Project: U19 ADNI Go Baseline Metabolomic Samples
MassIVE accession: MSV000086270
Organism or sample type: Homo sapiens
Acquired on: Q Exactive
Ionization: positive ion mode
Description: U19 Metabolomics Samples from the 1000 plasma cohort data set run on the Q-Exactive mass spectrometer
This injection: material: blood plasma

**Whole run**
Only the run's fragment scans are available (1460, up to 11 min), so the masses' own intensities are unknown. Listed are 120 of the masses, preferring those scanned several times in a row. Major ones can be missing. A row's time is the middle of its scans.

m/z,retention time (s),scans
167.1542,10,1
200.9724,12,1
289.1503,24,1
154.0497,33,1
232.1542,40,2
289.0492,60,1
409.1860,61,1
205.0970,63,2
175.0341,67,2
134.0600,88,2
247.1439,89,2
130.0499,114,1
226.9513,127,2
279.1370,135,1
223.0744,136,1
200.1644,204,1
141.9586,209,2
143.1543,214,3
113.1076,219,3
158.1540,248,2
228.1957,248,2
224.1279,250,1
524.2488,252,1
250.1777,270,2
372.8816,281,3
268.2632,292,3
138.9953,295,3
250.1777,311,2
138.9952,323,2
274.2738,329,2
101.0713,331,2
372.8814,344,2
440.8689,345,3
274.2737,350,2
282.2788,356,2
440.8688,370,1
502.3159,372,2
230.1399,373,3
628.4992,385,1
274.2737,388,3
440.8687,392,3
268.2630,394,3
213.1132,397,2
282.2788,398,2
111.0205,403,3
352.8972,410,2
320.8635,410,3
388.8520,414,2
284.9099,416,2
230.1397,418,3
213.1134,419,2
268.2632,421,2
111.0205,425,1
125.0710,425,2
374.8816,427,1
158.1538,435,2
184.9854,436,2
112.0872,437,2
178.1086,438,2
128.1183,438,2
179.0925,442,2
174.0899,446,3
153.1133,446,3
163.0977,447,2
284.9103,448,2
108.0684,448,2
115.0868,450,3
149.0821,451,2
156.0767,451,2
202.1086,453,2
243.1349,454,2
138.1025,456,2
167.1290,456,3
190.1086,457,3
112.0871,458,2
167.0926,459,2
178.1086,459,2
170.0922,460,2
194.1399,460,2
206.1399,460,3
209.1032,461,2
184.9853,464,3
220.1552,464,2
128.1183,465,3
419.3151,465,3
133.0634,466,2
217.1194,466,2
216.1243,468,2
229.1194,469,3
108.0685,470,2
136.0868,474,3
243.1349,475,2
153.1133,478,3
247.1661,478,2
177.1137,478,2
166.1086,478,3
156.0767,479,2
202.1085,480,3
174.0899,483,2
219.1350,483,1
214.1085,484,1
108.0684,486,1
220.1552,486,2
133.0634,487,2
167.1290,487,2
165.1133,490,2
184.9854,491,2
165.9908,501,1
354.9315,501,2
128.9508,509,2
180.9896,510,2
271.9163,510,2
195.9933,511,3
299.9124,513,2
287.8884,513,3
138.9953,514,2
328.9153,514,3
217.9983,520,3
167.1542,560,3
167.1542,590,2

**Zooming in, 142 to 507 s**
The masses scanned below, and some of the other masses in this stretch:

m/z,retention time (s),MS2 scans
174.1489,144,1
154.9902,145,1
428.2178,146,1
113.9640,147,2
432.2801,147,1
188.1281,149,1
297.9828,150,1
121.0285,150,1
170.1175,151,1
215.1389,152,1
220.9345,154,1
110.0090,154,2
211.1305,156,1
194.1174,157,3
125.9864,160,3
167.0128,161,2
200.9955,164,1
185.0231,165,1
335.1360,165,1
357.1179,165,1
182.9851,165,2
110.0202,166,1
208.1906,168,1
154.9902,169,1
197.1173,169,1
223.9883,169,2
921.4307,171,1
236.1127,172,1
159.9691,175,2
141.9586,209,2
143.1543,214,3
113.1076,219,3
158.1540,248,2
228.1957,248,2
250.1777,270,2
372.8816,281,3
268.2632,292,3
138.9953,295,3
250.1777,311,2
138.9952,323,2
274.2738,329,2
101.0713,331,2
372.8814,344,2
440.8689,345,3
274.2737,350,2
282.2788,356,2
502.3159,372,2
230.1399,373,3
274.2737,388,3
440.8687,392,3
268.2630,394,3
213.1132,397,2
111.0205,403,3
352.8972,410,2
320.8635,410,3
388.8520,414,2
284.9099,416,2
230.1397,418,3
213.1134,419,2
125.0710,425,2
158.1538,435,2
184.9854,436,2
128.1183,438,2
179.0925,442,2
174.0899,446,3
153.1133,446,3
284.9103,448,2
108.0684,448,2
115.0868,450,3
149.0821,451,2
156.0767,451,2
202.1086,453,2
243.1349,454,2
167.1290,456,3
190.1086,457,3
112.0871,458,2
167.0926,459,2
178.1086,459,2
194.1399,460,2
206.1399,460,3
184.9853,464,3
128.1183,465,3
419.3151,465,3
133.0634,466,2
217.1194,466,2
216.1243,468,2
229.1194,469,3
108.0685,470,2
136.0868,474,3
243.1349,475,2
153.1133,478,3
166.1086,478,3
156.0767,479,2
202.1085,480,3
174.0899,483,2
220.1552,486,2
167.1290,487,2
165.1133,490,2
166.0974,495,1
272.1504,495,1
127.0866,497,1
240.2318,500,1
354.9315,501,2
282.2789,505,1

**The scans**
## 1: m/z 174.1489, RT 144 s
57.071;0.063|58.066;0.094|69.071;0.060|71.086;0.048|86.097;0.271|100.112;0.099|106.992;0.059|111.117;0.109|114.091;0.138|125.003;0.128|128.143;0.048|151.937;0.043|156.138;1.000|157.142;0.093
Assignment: Likely formula C9H19NO2 ([M+H]+, ion C9H20NO2+). Confidence 0.86.
Peak formulas, by exact mass:
156.138 C9H18NO+ (H2O lost)
128.143 C8H18N+ (CH2O2 lost)
114.091 C6H12NO+ (C3H8O lost)
111.117 C8H15+ (CH5NO2 lost)
100.112 C6H14N+ (C3H6O2 lost)
86.097 C5H12N+ (C4H8O2 lost)
71.086 C5H11+ (C4H9NO2 lost)
69.071 C5H9+ (C4H11NO2 lost)
58.066 C3H8N+ (C6H12O2 lost)
57.071 C4H9+ (C5H11NO2 lost)

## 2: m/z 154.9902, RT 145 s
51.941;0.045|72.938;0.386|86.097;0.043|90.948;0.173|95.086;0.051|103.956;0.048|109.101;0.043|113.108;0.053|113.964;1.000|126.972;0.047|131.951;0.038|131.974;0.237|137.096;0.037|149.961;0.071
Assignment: Likely inorganic or metal-containing ion. Confidence 0.80.

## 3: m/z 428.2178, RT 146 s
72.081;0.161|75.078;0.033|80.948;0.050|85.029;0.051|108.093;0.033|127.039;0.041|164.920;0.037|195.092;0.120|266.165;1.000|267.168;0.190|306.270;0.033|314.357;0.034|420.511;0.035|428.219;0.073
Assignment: Formula candidates: C23H30N3O5+, score 0.19. Neutral losses: C6H10O5 to 266.165. Fragments with one fitting formula: 72.081 C4H10N+.

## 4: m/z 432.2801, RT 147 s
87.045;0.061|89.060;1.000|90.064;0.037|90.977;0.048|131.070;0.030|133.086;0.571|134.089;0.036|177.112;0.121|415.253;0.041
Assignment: [M+NH4]+ of C18H38O10, probably Nonaethylene glycol, OCCOCCOCCOCCOCCOCCOCCOCCOCCO. Confidence 0.86. Class: Organooxygen compounds.
Peak formulas, by exact mass:
415.253 C18H39O10+ (NH3 lost)
177.112 C8H17O4+ (*CCOCCOCCOCCO)
133.086 C6H13O3+ (*CCOCCOCCO)
89.060 C4H9O2+ (*CCOCCO)
87.045 C4H7O2+
Possible structures for C18H38O10 [M+NH4]+ (probability):
0.86 Nonaethylene glycol, OCCOCCOCCOCCOCCOCCOCCOCCOCCO
0.14 other

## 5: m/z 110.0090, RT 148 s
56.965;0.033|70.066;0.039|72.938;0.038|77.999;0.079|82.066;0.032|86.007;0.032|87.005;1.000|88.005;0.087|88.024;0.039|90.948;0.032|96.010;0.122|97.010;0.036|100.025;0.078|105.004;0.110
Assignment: Likely magnesium adduct ion: MgC3H4NO2+. Confidence 0.94.

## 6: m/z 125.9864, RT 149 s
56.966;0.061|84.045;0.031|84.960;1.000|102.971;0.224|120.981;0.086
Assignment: Likely calcium adduct ion: CaC3H4NO2+. Confidence 0.65.

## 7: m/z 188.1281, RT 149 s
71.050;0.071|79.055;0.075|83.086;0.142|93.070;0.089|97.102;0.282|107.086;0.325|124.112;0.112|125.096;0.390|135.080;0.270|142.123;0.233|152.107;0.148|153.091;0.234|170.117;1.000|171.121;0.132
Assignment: [M+H]+ of C9H17NO3; best candidate, uncertain: 9-amino-9-oxononanoic acid, NC(=O)CCCCCCCC(=O)O. Confidence 0.51. Class: Fatty Acyls.
Peak formulas, by exact mass:
170.117 C9H16NO2+ (H2O lost)
153.091 C9H13O2+ (H2O + NH3 lost)
152.107 C9H14NO+ (2 H2O lost)
142.123 C8H16NO+ (CH2O2 lost)
135.080 C9H11O+ (2 H2O + NH3 lost)
125.096 C8H13O+ (CH5NO2 lost)
124.112 C8H14N+ (CH2O2 + H2O lost)
107.086 C8H11+
97.102 C7H13+ (C2H5NO3 lost)
93.070 C7H9+
83.086 C6H11+ (C3H7NO3 lost)
79.055 C6H7+
71.050 C4H7O+ (C5H11NO2 lost)
Possible structures for C9H17NO3 [M+H]+ (probability):
0.51 9-amino-9-oxononanoic acid, NC(=O)CCCCCCCC(=O)O
0.07 8-amino-7-oxononanoic acid, CC(N)C(=O)CCCCCC(=O)O
0.05 8-amino-2-methyl-8-oxooctanoic acid, CC(CCCCCC(N)=O)C(=O)O
0.37 other

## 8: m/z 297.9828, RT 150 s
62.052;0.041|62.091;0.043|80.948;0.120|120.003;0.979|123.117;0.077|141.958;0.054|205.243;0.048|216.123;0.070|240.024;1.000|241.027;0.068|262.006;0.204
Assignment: Neutral losses: HCl to 262.006.

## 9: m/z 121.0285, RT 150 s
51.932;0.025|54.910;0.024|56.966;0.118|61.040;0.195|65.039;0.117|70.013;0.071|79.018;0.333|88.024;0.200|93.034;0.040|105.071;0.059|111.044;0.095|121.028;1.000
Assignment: Ion formula probably C7H5O2+.

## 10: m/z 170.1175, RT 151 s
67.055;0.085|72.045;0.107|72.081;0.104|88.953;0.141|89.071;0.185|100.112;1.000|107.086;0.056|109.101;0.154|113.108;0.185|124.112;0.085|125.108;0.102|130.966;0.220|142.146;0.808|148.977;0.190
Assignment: Ion formula probably C9H16NO2+. Much of the strong signal is not assigned to this ion.

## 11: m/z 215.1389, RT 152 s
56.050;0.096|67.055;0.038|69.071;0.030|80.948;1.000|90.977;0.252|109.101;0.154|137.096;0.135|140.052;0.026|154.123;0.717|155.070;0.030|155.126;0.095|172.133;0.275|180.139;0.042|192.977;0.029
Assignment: The ion is C10H19N2O3+. Confidence 1.00.
Peak formulas, by exact mass:
172.133 C9H18NO2+ (HNCO lost)
154.123 C9H16NO+ (CH3NO2 lost)
137.096 C9H13O+ (CH6N2O2 lost)
109.101 C8H13+ (C2H6N2O3 lost)
56.050 C3H6N+ (C7H13NO3 lost)

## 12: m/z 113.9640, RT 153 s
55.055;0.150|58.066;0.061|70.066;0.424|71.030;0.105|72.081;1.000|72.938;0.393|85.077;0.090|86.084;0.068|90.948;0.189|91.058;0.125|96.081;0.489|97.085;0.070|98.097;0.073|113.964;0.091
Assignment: No confident match or formula.

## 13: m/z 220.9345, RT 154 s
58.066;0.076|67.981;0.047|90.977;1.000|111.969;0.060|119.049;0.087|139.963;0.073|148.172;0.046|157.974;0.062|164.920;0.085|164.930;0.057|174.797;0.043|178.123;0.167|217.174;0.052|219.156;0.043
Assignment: Likely inorganic or metal-containing ion. Confidence 0.80.

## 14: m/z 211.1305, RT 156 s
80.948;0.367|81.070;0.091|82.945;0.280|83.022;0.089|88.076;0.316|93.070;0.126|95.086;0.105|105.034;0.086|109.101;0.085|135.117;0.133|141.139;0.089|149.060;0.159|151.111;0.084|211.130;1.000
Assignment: The ion is C10H20NaO3+. This ion alone may not settle the call.

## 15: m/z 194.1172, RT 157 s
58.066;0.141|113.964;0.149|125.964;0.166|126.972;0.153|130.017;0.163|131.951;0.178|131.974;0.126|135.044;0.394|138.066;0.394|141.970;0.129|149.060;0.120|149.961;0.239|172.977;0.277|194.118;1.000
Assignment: The ion is C11H16NO2+. A better scan would help confirm this.

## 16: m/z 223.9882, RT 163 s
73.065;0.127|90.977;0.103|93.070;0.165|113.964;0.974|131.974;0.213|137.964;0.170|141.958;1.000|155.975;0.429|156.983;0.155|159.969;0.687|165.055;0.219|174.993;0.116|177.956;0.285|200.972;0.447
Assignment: Likely inorganic or metal-containing ion. Confidence 0.80.

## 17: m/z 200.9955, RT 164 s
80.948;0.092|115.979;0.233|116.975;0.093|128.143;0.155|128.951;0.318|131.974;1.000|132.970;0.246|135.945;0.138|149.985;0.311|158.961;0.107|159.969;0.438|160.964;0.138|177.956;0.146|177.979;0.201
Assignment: Likely inorganic or metal-containing ion. Confidence 0.80.

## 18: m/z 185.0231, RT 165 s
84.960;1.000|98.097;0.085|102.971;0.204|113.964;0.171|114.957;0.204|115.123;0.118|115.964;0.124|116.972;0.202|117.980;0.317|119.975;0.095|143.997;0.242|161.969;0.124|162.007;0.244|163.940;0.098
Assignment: Likely inorganic or metal-containing ion. Confidence 0.80.

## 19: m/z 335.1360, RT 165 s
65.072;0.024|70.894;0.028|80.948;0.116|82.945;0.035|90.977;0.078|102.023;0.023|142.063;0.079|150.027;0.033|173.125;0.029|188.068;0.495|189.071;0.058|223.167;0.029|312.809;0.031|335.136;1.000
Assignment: Phe-Phe, NC(Cc1ccccc1)C(=O)NC(Cc1ccccc1)C(=O)O or a close isomer (C18H20N2O3, [M+Na]+). Confidence 0.95. Class: Carboxylic acids and derivatives.
Peak formulas, by exact mass:
335.136 C18H20N2NaO3+ precursor
188.068 C9H11NNaO2+ (C9H9NO lost)
142.063 C8H9NNa+ (C10H11NO3 lost)

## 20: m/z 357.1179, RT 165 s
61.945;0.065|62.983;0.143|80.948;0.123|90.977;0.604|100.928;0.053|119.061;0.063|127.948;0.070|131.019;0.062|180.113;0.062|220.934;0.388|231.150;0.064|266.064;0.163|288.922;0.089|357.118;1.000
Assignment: Appears at about the same time as scan 19, and together they fit one molecule, C18H20N2O3, as [M+Na]+ there and [M+2Na-H]+ here. Going by this scan only: Ion formula probably C16H21O9+. This spectrum alone may not be enough to confirm it. Much of the strong signal is not assigned to this ion.

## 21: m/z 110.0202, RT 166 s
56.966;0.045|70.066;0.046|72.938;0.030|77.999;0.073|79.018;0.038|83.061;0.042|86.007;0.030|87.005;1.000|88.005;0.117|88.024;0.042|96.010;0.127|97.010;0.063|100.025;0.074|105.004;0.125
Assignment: Likely inorganic or metal-containing ion. Confidence 0.91.

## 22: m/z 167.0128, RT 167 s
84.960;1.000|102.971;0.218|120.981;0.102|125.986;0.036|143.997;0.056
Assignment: Likely inorganic or metal-containing ion. Confidence 0.80.

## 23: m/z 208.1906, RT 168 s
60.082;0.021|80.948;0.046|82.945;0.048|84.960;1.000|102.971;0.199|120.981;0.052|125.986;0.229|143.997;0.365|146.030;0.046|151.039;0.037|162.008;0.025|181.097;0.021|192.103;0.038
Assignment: Ion formula probably C10H26NO3+. This ion alone may not settle the call. Much of the strong signal is not assigned to this ion.

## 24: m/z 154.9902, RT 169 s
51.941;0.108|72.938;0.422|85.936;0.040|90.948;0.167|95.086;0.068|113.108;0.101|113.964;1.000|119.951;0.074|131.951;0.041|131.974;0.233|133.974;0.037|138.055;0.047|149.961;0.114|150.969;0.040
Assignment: Likely inorganic or metal-containing ion. Confidence 0.80.

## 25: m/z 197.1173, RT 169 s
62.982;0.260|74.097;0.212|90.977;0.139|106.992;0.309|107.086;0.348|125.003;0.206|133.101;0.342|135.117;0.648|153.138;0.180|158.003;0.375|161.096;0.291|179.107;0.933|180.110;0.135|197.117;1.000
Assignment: [M+H]+ of C11H16O3, probably Loliolide, CC1(C)CC(O)CC2(C)OC(=O)C=C12. Confidence 0.71.
Peak formulas, by exact mass:
197.117 C11H17O3+ precursor
179.107 C11H15O2+ (H2O lost)
161.096 C11H13O+ (2 H2O lost)
135.117 C10H15+ (CH2O3 lost)
133.101 C10H13+ (CH2O2 + H2O lost)
107.086 C8H11+ (C3H6O3 lost)
Possible structures for C11H16O3 [M+H]+ (probability):
0.71 Loliolide, CC1(C)CC(O)CC2(C)OC(=O)C=C12
0.04 8-hydroxy-5,5-dimethyl-4-oxatricyclo[5.2.1.02,6]decan-3-one, CC1(C)OC(=O)C2C3CC(O)C(C3)C21
0.25 other

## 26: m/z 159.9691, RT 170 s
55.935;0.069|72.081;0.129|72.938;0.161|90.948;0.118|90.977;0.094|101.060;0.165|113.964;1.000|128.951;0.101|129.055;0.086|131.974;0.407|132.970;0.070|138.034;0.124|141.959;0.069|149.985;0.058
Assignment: Likely inorganic or metal-containing ion. Confidence 0.80.

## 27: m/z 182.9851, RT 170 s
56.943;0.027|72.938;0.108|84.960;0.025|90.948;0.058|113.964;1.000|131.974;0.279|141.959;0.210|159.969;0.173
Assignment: Likely inorganic or metal-containing ion. Confidence 0.80.

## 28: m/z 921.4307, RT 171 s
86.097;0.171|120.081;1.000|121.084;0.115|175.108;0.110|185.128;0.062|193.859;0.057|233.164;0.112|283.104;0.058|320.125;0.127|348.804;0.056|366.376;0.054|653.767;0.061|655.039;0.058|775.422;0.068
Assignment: Fragments with one fitting formula: 120.081 C8H10N+, 86.097 C5H12N+. Often a marker: 120.081 (phenylalanine immonium), 86.097 (leucine or isoleucine immonium); isomers are possible.

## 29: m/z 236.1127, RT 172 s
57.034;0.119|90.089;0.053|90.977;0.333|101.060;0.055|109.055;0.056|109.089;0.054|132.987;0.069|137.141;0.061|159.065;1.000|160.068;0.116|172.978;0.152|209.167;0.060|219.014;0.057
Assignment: [M+NH4]+ of C9H14O6, probably triacetin, CC(=O)OCC(COC(C)=O)OC(C)=O. Confidence 0.87.
Peak formulas, by exact mass:
159.065 C7H11O4+ (C2H7NO2 lost)
101.060 C5H9O2+ (C4H9NO4 lost)
57.034 C3H5O+ (C6H13NO5 lost)
Possible structures for C9H14O6 [M+NH4]+ (probability):
0.87 triacetin, CC(=O)OCC(COC(C)=O)OC(C)=O
0.13 other

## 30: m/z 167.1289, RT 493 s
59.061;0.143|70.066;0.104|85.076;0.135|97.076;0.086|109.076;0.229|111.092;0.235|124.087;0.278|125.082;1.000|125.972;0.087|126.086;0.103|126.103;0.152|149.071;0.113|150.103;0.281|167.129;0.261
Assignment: The ion is C8H15N4+. Confidence 1.00.
Peak formulas, by exact mass:
167.129 C8H15N4+ precursor
150.103 C8H12N3+ (NH3 lost)
126.103 C6H12N3+ (C2H3N lost)
125.082 C5H9N4+ (C3H6 lost)
124.087 C6H10N3+ (C2H5N lost)
111.092 C6H11N2+ (C2H4N2 lost)
109.076 C6H9N2+ (C2H6N2 lost)
97.076 C5H9N2+ (C3H6N2 lost)
85.076 C4H9N2+ (C4H6N2 lost)
70.066 C4H8N+ (C4H7N3 lost)
59.061 C2H7N2+ (C6H8N2 lost)

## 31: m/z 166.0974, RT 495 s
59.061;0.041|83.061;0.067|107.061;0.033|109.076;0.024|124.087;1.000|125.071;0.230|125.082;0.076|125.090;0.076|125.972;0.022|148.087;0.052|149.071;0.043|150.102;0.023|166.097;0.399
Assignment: The ion is C8H12N3O+. Confidence 0.99.
Peak formulas, by exact mass:
166.097 C8H12N3O+ precursor
149.071 C8H9N2O+ (NH3 lost)
148.087 C8H10N3+ (H2O lost)
125.071 C6H9N2O+ (C2H3N lost)
124.087 C6H10N3+ (C2H2O lost)
83.061 C4H7N2+ (C4H5NO lost)
59.061 C2H7N2+ (C6H5NO lost)

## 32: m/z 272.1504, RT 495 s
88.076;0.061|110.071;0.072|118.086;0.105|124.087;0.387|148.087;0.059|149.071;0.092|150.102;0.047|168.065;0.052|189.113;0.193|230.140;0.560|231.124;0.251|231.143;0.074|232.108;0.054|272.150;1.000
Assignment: The ion is C14H18N5O+. This ion alone may not settle the call. Confidence 0.91.
Peak formulas, by exact mass:
272.150 C14H18N5O+ precursor
231.124 C12H15N4O+ (C2H3N lost)
230.140 C12H16N5+ (C2H2O lost)
189.113 C10H13N4+ (C4H5NO lost)
150.102 C8H12N3+ (C6H6N2O lost)
149.071 C8H9N2O+ (C6H9N3 lost)
148.087 C8H10N3+ (C6H8N2O lost)
124.087 C6H10N3+ (C8H8N2O lost)
110.071 C5H8N3+ (C9H10N2O lost)
88.076 C4H10NO+ (C10H8N4 lost)

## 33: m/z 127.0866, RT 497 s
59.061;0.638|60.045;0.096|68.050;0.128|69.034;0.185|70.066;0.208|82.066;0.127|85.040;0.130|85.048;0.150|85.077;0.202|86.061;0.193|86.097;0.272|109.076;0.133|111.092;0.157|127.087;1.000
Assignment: The ion is C6H11N2O+. Confidence 1.00.
Peak formulas, by exact mass:
127.087 C6H11N2O+ precursor
109.076 C6H9N2+ (H2O lost)
86.061 C4H8NO+ (C2H3N lost)
85.077 C4H9N2+ (C2H2O lost)
85.040 C3H5N2O+ (C3H6 lost)
82.066 C5H8N+ (CH3NO lost)
70.066 C4H8N+ (C2H3NO lost)
69.034 C4H5O+ (C2H6N2 lost)
68.050 C4H6N+ (C2H5NO lost)
60.045 C2H6NO+ (C4H5N lost)
59.061 C2H7N2+ (C4H4O lost)

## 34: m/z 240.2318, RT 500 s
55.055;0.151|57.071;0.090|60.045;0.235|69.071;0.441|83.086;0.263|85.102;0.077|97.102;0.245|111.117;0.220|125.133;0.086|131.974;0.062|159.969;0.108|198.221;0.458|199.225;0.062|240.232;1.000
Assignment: The ion is C15H30NO+. Confidence 1.00.
Peak formulas, by exact mass:
240.232 C15H30NO+ precursor
198.221 C13H28N+ (C2H2O lost)
125.133 C9H17+ (C6H13NO lost)
111.117 C8H15+ (C7H15NO lost)
97.102 C7H13+ (C8H17NO lost)
85.102 C6H13+ (C9H17NO lost)
83.086 C6H11+ (C9H19NO lost)
69.071 C5H9+ (C10H21NO lost)
60.045 C2H6NO+ (C13H24 lost)
57.071 C4H9+ (C11H21NO lost)
55.055 C4H7+ (C11H23NO lost)

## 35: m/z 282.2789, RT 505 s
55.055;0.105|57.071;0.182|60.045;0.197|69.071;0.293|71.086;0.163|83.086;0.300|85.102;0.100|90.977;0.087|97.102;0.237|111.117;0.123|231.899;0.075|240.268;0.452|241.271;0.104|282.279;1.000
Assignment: The ion is C18H36NO+. Confidence 1.00.
Peak formulas, by exact mass:
282.279 C18H36NO+ precursor
240.268 C16H34N+ (C2H2O lost)
111.117 C8H15+ (C10H21NO lost)
97.102 C7H13+ (C11H23NO lost)
85.102 C6H13+ (C12H23NO lost)
83.086 C6H11+ (C12H25NO lost)
71.086 C5H11+
69.071 C5H9+
60.045 C2H6NO+
57.071 C4H9+
55.055 C4H7+
Possible structures (probability):
0.44 N-[(E)-hexadec-2-enyl]acetamide, CCCCCCCCCCCCCC=CCNC(C)=O as [M+H]+
0.08 N-[(2S,3R)-3-hydroxyhexadecan-2-yl]acetamide, CCCCCCCCCCCCCC(O)C(C)NC(C)=O as [M+H-H2O]+
0.48 other

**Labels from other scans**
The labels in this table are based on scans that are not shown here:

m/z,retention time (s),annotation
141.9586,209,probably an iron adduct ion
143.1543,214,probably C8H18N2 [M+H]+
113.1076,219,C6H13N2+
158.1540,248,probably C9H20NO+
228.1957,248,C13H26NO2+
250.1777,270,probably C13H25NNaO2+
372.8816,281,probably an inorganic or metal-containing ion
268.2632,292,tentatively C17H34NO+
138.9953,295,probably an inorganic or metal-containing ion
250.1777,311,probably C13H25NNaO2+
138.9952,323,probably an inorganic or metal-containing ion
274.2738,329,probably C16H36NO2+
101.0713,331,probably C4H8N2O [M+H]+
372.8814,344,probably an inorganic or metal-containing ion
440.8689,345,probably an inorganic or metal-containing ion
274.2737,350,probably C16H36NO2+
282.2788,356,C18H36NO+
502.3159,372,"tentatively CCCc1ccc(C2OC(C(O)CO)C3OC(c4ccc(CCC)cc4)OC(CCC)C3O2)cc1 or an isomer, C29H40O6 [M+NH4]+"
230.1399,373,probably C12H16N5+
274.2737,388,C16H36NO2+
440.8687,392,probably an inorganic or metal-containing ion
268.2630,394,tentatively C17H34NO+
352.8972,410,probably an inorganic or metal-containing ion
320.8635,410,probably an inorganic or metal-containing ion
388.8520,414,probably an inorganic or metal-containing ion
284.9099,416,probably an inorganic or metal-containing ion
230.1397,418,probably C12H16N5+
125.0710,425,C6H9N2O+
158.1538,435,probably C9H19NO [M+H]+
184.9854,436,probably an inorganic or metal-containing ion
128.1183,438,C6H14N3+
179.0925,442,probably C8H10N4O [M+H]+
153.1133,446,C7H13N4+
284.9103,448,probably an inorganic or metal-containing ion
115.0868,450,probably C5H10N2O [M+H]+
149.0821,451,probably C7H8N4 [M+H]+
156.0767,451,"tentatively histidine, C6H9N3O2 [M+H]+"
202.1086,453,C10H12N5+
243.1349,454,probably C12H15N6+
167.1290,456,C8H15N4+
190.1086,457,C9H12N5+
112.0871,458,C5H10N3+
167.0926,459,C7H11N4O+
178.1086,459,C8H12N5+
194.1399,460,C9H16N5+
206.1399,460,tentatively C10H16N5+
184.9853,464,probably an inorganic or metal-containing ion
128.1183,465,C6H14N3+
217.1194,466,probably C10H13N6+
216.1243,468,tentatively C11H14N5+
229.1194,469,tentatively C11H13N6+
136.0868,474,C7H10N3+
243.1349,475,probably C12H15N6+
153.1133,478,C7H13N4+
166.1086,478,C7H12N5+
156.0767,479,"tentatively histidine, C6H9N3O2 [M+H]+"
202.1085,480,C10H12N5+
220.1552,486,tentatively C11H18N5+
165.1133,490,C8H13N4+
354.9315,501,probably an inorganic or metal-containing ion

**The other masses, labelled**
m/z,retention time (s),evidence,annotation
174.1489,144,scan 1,probably C9H19NO2 [M+H]+
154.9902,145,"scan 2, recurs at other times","probably an inorganic or metal-containing ion (perhaps background, or a peak's tail)"
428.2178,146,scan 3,unlabelled
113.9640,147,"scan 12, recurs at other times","unlabelled (perhaps background, or a peak's tail)"
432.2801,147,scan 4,"likely Nonaethylene glycol, C18H38O10 [M+NH4]+, usually a lab contaminant"
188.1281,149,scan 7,"tentatively 9-amino-9-oxononanoic acid, C9H17NO3 [M+H]+"
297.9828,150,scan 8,unlabelled
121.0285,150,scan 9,tentatively C7H5O2+
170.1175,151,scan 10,tentatively C9H16NO2+ (the spectrum may be mixed)
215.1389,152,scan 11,C10H19N2O3+
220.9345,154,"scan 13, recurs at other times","probably an inorganic or metal-containing ion (perhaps background, or a peak's tail)"
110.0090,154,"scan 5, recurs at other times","probably a magnesium adduct ion (perhaps background, or a peak's tail)"
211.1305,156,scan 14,probably C10H20NaO3+
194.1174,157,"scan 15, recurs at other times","probably C11H16NO2+ (perhaps background, or a peak's tail)"
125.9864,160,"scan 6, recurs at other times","probably a calcium adduct ion (perhaps background, or a peak's tail)"
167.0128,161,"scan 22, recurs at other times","probably an inorganic or metal-containing ion (perhaps background, or a peak's tail)"
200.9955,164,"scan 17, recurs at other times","probably an inorganic or metal-containing ion (perhaps background, or a peak's tail)"
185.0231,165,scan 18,probably an inorganic or metal-containing ion
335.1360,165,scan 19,"Phe-Phe or an isomer, C18H20N2O3 [M+Na]+"
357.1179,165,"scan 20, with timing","tentatively C16H21O9+ (the spectrum may be mixed), though it may just be [M+2Na-H]+ of the molecule that gives 335.1360 (Phe-Phe or an isomer)"
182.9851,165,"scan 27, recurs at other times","probably an inorganic or metal-containing ion (perhaps background, or a peak's tail)"
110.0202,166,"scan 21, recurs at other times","probably an inorganic or metal-containing ion (perhaps background, or a peak's tail)"
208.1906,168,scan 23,tentatively C10H26NO3+ (the spectrum may be mixed)
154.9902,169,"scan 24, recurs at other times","probably an inorganic or metal-containing ion (perhaps background, or a peak's tail)"
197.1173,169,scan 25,"likely Loliolide, C11H16O3 [M+H]+"
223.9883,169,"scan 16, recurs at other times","probably an inorganic or metal-containing ion (perhaps background, or a peak's tail)"
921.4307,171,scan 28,unlabelled
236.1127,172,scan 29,"likely triacetin, C9H14O6 [M+NH4]+"
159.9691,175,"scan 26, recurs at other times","probably an inorganic or metal-containing ion (perhaps background, or a peak's tail)"
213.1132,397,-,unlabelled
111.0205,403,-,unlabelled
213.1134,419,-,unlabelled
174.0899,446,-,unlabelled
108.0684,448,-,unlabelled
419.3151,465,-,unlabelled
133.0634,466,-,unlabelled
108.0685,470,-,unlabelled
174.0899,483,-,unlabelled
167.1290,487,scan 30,C8H15N4+
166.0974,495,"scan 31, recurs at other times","C8H12N3O+ (perhaps background, or a peak's tail)"
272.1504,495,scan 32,probably C14H18N5O+
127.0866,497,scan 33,C6H11N2O+
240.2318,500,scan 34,C15H30NO+
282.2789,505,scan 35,C18H36NO+